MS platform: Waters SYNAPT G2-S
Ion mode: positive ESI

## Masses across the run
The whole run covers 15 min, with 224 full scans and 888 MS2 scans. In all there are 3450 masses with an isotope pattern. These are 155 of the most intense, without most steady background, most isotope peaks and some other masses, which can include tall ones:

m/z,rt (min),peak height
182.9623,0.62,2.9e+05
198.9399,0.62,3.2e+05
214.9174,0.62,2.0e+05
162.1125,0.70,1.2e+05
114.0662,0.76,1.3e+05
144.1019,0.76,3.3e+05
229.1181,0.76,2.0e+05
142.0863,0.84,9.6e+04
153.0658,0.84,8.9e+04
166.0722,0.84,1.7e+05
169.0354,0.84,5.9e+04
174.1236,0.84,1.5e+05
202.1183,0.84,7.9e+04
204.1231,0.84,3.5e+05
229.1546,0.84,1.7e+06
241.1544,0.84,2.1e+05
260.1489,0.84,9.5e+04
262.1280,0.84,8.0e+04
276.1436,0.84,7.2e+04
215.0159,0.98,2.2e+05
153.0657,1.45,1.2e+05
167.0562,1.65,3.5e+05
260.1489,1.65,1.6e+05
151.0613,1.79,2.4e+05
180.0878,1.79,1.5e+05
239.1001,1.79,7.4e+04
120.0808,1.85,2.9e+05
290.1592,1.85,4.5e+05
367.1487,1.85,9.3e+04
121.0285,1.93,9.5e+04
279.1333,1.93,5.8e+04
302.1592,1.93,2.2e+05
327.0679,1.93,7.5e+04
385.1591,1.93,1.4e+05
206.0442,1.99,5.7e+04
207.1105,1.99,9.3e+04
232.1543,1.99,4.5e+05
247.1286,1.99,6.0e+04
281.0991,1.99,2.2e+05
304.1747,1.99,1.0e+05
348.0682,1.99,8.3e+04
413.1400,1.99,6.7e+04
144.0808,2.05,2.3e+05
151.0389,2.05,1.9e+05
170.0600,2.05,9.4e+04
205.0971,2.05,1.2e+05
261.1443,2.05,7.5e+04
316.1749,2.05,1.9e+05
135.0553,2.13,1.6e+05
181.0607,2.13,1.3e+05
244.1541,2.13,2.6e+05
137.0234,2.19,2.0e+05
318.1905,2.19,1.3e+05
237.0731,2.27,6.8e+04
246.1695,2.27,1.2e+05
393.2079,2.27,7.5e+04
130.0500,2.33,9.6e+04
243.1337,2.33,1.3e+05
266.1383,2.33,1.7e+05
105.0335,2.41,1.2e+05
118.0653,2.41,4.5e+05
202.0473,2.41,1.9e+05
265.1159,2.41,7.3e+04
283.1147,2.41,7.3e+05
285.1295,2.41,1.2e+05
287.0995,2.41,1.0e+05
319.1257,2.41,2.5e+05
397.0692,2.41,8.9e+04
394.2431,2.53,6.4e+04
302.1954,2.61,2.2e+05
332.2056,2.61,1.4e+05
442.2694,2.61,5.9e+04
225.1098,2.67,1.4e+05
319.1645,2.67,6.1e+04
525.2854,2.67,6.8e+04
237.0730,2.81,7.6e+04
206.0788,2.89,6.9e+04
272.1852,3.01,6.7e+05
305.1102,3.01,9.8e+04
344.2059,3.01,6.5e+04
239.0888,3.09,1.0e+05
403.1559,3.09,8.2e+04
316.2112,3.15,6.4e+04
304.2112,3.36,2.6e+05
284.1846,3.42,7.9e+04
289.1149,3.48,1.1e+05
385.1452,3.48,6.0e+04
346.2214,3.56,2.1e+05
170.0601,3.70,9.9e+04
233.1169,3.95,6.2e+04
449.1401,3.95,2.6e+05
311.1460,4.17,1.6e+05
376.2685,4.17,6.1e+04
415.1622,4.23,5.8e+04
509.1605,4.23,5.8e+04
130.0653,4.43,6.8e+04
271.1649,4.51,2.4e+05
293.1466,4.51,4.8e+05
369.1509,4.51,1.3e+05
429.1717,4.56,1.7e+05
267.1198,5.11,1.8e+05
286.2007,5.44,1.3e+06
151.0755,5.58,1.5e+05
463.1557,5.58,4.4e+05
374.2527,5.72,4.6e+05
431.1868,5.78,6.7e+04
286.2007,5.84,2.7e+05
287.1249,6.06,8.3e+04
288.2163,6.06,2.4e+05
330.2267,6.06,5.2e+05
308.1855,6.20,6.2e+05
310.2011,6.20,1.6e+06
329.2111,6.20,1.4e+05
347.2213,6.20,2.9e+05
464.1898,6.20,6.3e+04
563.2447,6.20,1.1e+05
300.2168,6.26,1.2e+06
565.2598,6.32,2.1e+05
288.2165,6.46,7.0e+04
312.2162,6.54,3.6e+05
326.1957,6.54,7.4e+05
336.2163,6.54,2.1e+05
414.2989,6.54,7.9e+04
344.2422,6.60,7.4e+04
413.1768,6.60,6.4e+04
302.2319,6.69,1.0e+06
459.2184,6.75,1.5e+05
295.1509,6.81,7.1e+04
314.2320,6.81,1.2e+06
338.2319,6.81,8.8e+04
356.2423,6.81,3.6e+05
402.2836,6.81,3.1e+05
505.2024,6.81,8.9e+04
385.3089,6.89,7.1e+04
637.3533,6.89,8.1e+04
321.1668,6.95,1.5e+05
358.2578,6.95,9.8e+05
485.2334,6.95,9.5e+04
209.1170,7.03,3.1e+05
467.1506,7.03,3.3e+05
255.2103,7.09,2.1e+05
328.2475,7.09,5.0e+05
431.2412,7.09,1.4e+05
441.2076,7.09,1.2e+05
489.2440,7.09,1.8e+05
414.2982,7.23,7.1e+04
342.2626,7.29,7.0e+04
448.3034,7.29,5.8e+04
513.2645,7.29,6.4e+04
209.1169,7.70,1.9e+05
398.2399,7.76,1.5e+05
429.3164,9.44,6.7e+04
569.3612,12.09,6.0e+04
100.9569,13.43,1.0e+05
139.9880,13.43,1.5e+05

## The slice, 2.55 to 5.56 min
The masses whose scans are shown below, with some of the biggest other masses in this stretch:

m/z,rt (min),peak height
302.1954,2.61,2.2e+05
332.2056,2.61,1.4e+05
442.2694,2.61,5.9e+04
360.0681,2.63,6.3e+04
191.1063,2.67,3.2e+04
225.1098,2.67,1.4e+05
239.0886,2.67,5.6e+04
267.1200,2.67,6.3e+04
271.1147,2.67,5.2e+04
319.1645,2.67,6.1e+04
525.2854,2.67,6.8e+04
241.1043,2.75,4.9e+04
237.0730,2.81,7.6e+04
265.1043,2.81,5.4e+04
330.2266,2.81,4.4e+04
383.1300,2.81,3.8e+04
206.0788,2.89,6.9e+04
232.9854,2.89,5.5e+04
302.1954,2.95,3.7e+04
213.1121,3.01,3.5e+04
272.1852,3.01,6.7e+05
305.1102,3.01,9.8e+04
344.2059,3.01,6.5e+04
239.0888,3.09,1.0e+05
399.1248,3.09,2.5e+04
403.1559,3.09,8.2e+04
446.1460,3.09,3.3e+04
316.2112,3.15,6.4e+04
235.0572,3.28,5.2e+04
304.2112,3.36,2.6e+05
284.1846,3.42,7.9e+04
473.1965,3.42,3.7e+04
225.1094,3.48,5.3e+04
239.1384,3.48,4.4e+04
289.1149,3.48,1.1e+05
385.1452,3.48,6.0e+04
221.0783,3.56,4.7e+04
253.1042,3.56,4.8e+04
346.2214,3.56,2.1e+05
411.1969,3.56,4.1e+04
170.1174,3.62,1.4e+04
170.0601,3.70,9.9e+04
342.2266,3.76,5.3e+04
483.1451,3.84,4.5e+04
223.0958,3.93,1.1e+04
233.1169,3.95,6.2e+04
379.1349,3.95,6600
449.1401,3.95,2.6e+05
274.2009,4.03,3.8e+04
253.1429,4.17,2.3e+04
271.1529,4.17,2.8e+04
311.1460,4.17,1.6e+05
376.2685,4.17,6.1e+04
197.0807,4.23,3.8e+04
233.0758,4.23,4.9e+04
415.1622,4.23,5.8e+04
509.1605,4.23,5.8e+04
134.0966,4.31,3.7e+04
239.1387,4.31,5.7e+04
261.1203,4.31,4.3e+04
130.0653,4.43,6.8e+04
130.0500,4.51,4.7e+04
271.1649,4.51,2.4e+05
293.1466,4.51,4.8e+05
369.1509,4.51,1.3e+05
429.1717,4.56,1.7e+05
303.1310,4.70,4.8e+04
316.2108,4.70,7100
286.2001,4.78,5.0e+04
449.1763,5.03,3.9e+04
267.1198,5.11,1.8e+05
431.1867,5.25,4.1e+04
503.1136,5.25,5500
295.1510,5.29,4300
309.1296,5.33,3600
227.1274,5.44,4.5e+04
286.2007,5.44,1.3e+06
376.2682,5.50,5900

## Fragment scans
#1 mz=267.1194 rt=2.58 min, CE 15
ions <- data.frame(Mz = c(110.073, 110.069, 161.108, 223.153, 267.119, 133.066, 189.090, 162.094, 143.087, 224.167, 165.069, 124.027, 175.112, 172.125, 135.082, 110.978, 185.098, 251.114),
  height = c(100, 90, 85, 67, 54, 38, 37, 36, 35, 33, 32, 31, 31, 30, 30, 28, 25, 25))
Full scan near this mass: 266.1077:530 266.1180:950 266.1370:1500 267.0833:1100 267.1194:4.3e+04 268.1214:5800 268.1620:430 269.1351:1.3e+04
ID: Small ions: 143.087 C11H11+.

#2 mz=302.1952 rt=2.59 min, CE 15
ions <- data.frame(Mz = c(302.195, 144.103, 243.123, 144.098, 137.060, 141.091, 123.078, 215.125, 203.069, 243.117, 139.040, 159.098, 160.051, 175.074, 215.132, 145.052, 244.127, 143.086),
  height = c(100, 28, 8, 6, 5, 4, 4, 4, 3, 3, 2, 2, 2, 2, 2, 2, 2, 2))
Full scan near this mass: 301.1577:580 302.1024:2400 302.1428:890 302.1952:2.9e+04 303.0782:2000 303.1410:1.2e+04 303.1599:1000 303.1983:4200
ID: Precursor loses C3H9N to 243.123. Small ions: 144.103 C7H14NO2+, 143.086 C11H11+. Formula candidates: C15H28NO5+, score 0.50.

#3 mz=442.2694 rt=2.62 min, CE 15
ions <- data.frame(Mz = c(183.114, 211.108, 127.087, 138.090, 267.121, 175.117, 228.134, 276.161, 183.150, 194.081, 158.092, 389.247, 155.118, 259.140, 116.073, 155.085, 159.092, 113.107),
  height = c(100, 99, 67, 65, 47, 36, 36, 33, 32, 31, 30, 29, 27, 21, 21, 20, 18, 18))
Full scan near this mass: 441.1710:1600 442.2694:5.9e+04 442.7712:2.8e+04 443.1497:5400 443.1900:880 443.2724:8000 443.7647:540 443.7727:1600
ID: Small ions: 113.107 C6H13N2+.

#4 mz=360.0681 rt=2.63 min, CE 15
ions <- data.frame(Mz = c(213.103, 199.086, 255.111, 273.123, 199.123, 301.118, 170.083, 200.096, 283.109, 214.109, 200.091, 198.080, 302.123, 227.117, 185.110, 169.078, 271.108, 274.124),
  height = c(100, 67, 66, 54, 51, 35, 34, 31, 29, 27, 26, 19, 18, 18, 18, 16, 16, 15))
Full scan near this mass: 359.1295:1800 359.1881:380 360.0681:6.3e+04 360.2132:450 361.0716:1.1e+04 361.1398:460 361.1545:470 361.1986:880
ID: Likely metal adduct ion. Estimated probability 0.55.

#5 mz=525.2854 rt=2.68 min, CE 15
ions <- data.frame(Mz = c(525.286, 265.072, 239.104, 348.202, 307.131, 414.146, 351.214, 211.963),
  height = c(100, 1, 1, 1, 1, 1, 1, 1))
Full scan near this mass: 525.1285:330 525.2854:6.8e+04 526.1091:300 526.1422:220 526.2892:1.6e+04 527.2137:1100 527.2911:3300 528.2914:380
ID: The ion is C22H46NaO12+. Another ion of the same compound would help confirm this.

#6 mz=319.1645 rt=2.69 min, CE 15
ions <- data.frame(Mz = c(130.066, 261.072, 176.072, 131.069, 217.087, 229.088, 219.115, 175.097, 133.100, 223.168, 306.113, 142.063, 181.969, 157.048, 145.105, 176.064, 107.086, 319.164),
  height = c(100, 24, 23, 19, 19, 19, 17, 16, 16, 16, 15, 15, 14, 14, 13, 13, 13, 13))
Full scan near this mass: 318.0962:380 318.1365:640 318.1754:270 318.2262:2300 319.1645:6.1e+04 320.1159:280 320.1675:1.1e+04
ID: Ion C17H23N2O4+, likely [M+H]+ of C17H22N2O4; structure open. This scan alone may not settle the call. Estimated probability 0.73.
Fragment ions: m/z 319.164 precursor | m/z 229.088 C14H13O3+ loss of C3H10N2O | m/z 223.168 C14H23O2+ loss of C3N2O2 | m/z 217.087 C13H13O3+ loss of C4H10N2O | m/z 176.072 C10H10NO2+ loss of C7H13NO2 | m/z 175.097 C8H15O4+ loss of C9H8N2 | m/z 157.048 C7H9O4+ loss of C10H14N2 | m/z 133.100 C10H13+ loss of C7H10N2O4 | m/z 130.066 C9H8N+ loss of C8H15NO4 | m/z 107.086 C8H11+

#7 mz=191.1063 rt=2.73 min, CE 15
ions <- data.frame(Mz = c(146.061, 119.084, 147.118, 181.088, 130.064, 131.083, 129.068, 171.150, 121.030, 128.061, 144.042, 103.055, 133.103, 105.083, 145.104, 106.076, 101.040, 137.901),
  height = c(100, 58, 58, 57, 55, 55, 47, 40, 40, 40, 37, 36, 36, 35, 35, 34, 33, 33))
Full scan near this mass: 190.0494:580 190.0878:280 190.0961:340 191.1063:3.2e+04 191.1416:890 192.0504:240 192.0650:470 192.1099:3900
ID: Tentative composition C12H15O2+. Much of the strong signal is not assigned to this ion.

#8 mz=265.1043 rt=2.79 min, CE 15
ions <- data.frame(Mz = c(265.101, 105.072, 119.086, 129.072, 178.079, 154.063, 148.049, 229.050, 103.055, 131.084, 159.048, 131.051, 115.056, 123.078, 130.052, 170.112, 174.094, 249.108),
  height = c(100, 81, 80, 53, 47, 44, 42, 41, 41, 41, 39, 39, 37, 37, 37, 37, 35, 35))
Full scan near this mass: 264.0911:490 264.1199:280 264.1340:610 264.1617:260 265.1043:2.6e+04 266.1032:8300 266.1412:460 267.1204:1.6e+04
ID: Small ions: 119.086 C9H11+, 103.055 C8H7+.

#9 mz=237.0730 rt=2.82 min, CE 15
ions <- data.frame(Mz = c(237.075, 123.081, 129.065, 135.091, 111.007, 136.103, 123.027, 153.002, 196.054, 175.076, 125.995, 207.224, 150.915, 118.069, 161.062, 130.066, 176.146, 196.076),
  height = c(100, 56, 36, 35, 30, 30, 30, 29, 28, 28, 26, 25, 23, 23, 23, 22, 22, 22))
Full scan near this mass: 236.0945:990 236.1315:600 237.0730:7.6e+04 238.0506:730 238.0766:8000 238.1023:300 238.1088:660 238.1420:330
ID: Unassigned.

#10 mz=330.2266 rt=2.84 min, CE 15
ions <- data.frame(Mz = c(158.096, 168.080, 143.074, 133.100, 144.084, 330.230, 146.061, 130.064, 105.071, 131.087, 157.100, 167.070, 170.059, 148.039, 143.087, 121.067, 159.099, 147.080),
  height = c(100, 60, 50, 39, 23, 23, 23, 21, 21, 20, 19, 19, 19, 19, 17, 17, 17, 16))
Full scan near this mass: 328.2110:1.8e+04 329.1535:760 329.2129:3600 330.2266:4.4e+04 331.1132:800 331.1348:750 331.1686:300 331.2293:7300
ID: Formula candidates: C17H32NO5+, score 0.56. Under C17H32NO5+: assigned product ions: 168.080 C12H10N+, 167.070 C9H11O3+, 158.096 C11H12N+, 148.039 C8H6NO2+, 147.080 C10H11O+, 146.061 C9H8NO+, 143.087 C11H11+, 133.100 C10H13+, 130.064 C9H8N+, 105.071 C8H9+.

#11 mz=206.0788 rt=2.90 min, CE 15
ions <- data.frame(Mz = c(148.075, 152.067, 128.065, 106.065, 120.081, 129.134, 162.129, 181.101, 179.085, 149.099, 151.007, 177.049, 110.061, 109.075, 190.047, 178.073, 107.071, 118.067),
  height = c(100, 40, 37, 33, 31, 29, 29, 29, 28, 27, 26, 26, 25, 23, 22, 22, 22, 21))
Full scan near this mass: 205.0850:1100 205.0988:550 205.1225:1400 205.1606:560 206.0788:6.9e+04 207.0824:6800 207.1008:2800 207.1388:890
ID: Small ions: 120.081 C8H10N+, 110.061 C6H8NO+, 106.065 C7H8N+.

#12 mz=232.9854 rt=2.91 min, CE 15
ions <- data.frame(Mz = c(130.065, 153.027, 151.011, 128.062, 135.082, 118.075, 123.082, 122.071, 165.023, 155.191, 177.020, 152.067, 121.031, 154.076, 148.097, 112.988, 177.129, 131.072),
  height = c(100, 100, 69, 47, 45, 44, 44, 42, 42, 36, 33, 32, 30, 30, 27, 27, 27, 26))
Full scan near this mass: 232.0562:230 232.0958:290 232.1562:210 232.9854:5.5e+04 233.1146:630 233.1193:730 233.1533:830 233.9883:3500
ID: Precursor loses SO3 to 153.027.

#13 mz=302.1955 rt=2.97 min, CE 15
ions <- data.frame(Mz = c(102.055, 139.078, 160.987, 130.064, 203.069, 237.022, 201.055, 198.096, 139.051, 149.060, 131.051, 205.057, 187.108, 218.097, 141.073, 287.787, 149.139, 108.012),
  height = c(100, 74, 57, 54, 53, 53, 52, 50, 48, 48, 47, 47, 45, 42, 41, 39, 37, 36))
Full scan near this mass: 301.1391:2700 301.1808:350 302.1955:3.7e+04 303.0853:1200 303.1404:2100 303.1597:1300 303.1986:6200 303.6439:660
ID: Tentative composition C15H28NO5+. This spectrum alone may not be enough to confirm it. Much of the strong signal is not assigned to this ion.

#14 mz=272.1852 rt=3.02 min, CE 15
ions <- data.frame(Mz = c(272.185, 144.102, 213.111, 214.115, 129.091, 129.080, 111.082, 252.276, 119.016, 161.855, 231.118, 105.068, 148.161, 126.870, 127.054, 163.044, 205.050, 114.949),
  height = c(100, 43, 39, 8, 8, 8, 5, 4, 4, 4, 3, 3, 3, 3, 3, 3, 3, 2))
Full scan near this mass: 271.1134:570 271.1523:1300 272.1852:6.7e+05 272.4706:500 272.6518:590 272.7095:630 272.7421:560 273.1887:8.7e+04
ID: Precursor loses C3H9N to 213.111. Formula candidates: C14H26NO4+, score 0.55. Under C14H26NO4+: assigned product ions: 213.111 C11H17O4+, 144.102 C7H14NO2+, 129.091 C7H13O2+, 127.054 C10H7+, 111.082 C7H11O+.

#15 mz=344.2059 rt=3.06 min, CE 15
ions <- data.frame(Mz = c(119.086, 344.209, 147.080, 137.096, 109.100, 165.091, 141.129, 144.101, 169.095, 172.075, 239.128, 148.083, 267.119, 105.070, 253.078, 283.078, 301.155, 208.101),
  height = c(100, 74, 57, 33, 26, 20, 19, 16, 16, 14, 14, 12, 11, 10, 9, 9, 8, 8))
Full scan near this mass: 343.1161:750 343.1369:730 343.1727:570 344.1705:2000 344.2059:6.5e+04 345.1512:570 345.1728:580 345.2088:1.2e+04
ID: Ion C17H30NO6+, likely [M+H]+ of C17H29NO6; structure open. This scan alone may not settle the call. Estimated probability 0.74.
Fragment ions: m/z 344.209 precursor | m/z 239.128 C13H19O4+ loss of C4H11NO2 | m/z 172.075 C11H10NO+ | m/z 165.091 C10H13O2+ loss of C7H17NO4 | m/z 147.080 C10H11O+ | m/z 144.101 C7H14NO2+ | m/z 137.096 C9H13O+ | m/z 119.086 C9H11+ | m/z 109.100 C8H13+ | m/z 105.070 C8H9+

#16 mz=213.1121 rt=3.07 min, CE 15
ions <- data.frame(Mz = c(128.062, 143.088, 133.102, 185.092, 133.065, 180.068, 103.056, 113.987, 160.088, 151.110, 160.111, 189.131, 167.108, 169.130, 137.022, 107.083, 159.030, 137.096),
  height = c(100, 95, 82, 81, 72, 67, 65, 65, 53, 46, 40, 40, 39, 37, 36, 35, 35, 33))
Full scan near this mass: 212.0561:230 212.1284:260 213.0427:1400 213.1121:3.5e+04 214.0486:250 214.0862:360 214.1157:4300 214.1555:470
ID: Tentative composition C11H17O4+. Much of the strong signal is not assigned to this ion.

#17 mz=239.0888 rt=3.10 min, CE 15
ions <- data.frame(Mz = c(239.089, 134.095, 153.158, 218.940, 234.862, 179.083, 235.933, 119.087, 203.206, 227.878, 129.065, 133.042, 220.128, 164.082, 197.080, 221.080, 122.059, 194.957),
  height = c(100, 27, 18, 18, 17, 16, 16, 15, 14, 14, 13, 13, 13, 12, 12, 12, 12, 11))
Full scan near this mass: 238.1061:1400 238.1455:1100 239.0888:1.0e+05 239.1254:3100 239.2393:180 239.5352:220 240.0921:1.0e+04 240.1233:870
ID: Tentative composition C10H16NaO5+. This spectrum alone may not be enough to confirm it. Much of the strong signal is not assigned to this ion.

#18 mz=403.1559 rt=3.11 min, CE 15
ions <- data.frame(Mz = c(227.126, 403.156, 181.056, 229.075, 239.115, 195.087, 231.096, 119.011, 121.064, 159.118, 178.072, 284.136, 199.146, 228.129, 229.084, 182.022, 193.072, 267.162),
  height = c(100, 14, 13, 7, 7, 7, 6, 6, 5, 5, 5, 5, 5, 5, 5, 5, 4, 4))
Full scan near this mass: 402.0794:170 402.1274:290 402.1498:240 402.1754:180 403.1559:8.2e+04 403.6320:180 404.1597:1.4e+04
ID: The ion is C16H28NaO10+. This scan alone may not settle the call. Estimated probability 0.93.
Fragment ions: m/z 403.156 precursor | m/z 229.084 C14H13O3+ | m/z 227.126 C10H20NaO4+ loss of C6H8O6 | m/z 195.087 C7H15O6+ | m/z 193.072 C7H13O6+ | m/z 159.118 C12H15+ | m/z 121.064 C8H9O+ | m/z 119.011 C5H4NaO2+

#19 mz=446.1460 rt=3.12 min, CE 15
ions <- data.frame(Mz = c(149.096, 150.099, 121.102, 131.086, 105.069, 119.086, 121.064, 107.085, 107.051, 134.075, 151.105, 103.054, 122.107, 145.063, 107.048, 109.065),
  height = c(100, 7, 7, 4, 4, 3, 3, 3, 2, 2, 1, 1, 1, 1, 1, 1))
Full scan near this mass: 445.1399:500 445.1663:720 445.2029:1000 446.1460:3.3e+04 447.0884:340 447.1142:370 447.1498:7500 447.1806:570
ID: Small ions: 121.102 C9H13+.

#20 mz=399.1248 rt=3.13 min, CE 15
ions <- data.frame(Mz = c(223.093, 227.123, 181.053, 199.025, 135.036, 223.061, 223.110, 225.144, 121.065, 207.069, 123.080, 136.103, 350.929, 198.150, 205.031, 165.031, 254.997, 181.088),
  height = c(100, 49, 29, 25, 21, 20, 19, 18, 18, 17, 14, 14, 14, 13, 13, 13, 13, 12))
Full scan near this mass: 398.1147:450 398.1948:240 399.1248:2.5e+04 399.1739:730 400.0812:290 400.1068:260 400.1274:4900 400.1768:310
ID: Precursor loses C6H8O6 to 223.093.

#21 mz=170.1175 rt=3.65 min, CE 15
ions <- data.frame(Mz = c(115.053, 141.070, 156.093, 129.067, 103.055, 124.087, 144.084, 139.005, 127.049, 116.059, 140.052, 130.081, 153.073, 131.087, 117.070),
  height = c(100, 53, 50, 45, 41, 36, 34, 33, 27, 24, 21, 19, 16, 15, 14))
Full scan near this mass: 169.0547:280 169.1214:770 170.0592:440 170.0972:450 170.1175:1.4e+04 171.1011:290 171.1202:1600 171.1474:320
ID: Tentative composition C9H16NO2+. Much of the strong signal is not assigned to this ion.

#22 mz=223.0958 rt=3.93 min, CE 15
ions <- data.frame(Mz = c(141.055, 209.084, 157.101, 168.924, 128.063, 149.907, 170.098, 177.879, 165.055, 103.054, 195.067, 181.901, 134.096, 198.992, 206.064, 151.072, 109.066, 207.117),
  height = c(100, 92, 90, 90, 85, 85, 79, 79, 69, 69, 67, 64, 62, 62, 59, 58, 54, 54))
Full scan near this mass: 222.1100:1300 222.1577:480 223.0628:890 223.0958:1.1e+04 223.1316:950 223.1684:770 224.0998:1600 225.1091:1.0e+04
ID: Tentative composition C12H15O4+. Much of the strong signal is not assigned to this ion.

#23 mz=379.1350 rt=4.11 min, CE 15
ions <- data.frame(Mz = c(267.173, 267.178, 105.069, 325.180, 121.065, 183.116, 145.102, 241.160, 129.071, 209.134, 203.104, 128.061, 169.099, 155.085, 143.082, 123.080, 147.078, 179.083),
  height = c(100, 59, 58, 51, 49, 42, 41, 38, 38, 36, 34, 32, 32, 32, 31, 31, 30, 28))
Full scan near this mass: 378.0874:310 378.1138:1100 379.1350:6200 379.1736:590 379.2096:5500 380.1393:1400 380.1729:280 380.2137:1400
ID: Precursor loses C6H8O6 to 203.104. Small ions: 145.102 C11H13+, 129.071 C10H9+. The spectrum may be mixed.

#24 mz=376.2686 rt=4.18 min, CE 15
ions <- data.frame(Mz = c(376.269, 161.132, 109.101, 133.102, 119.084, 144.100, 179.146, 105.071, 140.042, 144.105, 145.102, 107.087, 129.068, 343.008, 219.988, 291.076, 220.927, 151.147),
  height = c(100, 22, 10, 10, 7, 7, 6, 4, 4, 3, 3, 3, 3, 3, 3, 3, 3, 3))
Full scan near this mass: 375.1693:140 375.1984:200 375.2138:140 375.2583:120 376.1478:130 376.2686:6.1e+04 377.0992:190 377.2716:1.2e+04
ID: Formula candidates: C19H38NO6+, score 0.54. Under C19H38NO6+: assigned product ions: 161.132 C12H17+, 151.147 C11H19+, 145.102 C11H13+, 133.102 C10H13+, 119.084 C9H11+, 109.101 C8H13+, 105.071 C8H9+.

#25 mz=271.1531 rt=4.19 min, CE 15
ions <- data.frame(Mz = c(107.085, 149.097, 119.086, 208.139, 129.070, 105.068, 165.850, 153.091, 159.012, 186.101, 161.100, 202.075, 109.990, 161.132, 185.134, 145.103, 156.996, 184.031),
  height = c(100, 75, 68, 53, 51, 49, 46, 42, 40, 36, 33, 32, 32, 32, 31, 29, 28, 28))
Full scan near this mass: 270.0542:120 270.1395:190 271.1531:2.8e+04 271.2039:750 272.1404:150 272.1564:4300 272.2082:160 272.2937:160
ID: Tentative composition C14H23O5+. Much of the strong signal is not assigned to this ion.

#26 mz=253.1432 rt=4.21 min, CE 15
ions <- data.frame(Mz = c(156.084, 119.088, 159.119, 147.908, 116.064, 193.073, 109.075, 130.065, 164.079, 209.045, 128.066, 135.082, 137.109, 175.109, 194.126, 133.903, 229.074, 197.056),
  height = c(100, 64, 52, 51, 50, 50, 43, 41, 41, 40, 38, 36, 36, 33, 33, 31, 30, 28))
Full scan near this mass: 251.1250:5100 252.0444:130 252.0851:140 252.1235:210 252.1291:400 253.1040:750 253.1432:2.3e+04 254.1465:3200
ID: Tentative composition C14H21O4+. Another ion of the same compound would help confirm this. Much of the strong signal is not assigned to this ion.

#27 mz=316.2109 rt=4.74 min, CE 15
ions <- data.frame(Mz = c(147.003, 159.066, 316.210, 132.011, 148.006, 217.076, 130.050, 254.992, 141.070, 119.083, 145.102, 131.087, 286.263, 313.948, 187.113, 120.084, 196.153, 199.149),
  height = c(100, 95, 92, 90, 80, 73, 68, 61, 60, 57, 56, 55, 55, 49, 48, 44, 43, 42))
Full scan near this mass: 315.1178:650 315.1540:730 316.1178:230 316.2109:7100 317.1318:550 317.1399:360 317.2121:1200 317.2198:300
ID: Small ions: 145.102 C11H13+, 131.087 C10H11+, 130.050 C5H8NO3+.

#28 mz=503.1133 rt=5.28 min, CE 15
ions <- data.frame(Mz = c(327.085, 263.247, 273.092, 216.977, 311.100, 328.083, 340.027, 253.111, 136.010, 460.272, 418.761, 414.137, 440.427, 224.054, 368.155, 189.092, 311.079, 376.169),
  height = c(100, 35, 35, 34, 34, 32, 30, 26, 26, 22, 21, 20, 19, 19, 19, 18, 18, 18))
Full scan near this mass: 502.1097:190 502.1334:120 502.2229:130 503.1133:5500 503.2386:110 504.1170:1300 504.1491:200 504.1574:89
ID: Precursor loses C6H8O6 to 327.085.

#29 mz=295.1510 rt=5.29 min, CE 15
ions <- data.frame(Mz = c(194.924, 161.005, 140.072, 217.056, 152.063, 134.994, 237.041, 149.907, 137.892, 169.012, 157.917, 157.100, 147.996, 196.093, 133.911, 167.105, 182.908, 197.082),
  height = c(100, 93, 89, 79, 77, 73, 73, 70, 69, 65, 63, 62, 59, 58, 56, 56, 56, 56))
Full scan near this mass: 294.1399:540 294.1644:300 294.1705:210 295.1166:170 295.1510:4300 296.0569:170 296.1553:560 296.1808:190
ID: Tentative composition C16H23O5+. This scan alone may not settle the call. Much of the strong signal is not assigned to this ion.

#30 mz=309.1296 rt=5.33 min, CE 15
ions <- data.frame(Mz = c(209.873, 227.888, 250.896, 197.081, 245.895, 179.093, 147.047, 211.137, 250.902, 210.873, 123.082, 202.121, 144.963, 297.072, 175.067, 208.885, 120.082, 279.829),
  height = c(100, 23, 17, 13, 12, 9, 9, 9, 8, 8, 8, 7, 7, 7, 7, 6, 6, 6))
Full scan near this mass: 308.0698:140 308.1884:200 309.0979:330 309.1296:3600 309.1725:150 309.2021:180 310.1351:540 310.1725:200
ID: Small ions: 123.082 C8H11O+, 120.082 C8H10N+.

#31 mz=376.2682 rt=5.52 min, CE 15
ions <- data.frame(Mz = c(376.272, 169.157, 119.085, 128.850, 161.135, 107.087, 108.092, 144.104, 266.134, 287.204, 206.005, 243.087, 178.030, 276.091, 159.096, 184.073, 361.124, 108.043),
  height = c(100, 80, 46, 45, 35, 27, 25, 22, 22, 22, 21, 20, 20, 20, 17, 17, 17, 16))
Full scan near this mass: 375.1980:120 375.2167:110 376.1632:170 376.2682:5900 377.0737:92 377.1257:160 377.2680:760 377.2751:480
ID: No annotation.

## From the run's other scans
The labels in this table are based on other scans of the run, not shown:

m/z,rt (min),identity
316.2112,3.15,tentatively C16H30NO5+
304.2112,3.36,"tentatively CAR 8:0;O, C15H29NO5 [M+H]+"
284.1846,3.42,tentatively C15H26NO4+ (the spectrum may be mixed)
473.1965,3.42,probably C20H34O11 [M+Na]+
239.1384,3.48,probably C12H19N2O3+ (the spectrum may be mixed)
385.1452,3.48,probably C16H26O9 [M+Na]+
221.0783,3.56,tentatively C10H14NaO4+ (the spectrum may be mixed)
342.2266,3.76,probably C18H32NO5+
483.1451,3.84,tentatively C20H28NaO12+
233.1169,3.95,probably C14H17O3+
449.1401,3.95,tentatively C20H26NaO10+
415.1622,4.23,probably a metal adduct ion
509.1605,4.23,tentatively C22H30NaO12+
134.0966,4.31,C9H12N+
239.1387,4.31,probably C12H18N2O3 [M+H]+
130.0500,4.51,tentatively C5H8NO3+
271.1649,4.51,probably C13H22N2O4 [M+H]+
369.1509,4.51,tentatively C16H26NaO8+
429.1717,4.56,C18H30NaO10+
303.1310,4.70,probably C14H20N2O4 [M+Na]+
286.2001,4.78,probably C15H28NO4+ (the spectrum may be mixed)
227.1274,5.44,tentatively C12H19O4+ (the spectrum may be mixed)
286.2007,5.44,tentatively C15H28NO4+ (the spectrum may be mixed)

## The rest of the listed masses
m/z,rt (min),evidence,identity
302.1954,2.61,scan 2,no label
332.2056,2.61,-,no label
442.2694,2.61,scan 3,no label
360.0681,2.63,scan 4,probably a metal adduct ion
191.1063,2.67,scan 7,tentatively C12H15O2+ (the spectrum may be mixed)
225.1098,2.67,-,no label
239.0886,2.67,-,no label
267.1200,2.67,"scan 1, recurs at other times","no label (perhaps background, or a peak's tail)"
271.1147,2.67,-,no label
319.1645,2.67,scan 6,probably C17H22N2O4 [M+H]+
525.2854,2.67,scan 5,probably C22H46NaO12+
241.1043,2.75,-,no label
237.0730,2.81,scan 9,no label
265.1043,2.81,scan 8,no label
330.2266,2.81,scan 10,no label
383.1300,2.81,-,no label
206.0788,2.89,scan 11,no label
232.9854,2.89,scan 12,no label
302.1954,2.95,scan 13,tentatively C15H28NO5+ (the spectrum may be mixed)
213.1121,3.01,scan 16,tentatively C11H17O4+ (the spectrum may be mixed)
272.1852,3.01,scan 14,no label
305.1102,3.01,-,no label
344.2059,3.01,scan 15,probably C17H29NO6 [M+H]+
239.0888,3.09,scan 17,tentatively C10H16NaO5+ (the spectrum may be mixed)
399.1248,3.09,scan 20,no label
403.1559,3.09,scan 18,probably C16H28NaO10+
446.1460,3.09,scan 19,no label
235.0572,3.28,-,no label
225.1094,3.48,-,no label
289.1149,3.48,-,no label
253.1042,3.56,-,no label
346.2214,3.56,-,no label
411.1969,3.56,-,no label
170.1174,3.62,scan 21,tentatively C9H16NO2+ (the spectrum may be mixed)
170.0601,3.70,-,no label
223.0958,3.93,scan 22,tentatively C12H15O4+ (the spectrum may be mixed)
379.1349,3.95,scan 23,no label
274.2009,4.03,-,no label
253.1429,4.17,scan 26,tentatively C14H21O4+ (the spectrum may be mixed)
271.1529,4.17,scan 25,tentatively C14H23O5+ (the spectrum may be mixed)
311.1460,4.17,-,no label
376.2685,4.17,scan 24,no label
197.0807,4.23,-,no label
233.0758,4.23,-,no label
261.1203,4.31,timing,probably [M+Na]+ of the molecule that gives 239.1387 (C12H18N2O3)
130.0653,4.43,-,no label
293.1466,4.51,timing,probably [M+Na]+ of the molecule that gives 271.1649 (C13H22N2O4)
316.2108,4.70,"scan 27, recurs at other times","no label (perhaps background, or a peak's tail)"
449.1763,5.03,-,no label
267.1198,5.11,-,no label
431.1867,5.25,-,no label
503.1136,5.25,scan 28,no label
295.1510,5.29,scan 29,tentatively C16H23O5+ (the spectrum may be mixed)
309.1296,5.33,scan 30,no label
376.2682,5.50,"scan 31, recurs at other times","no label (perhaps background, or a peak's tail)"

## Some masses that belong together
- At 4.31 min, 2 masses probably come from one molecule, C12H18N2O3: 239.1387 [M+H]+ and 261.1203 [M+Na]+.
- At 4.51 min, 2 masses probably come from one molecule, C13H22N2O4: 271.1649 [M+H]+ and 293.1466 [M+Na]+.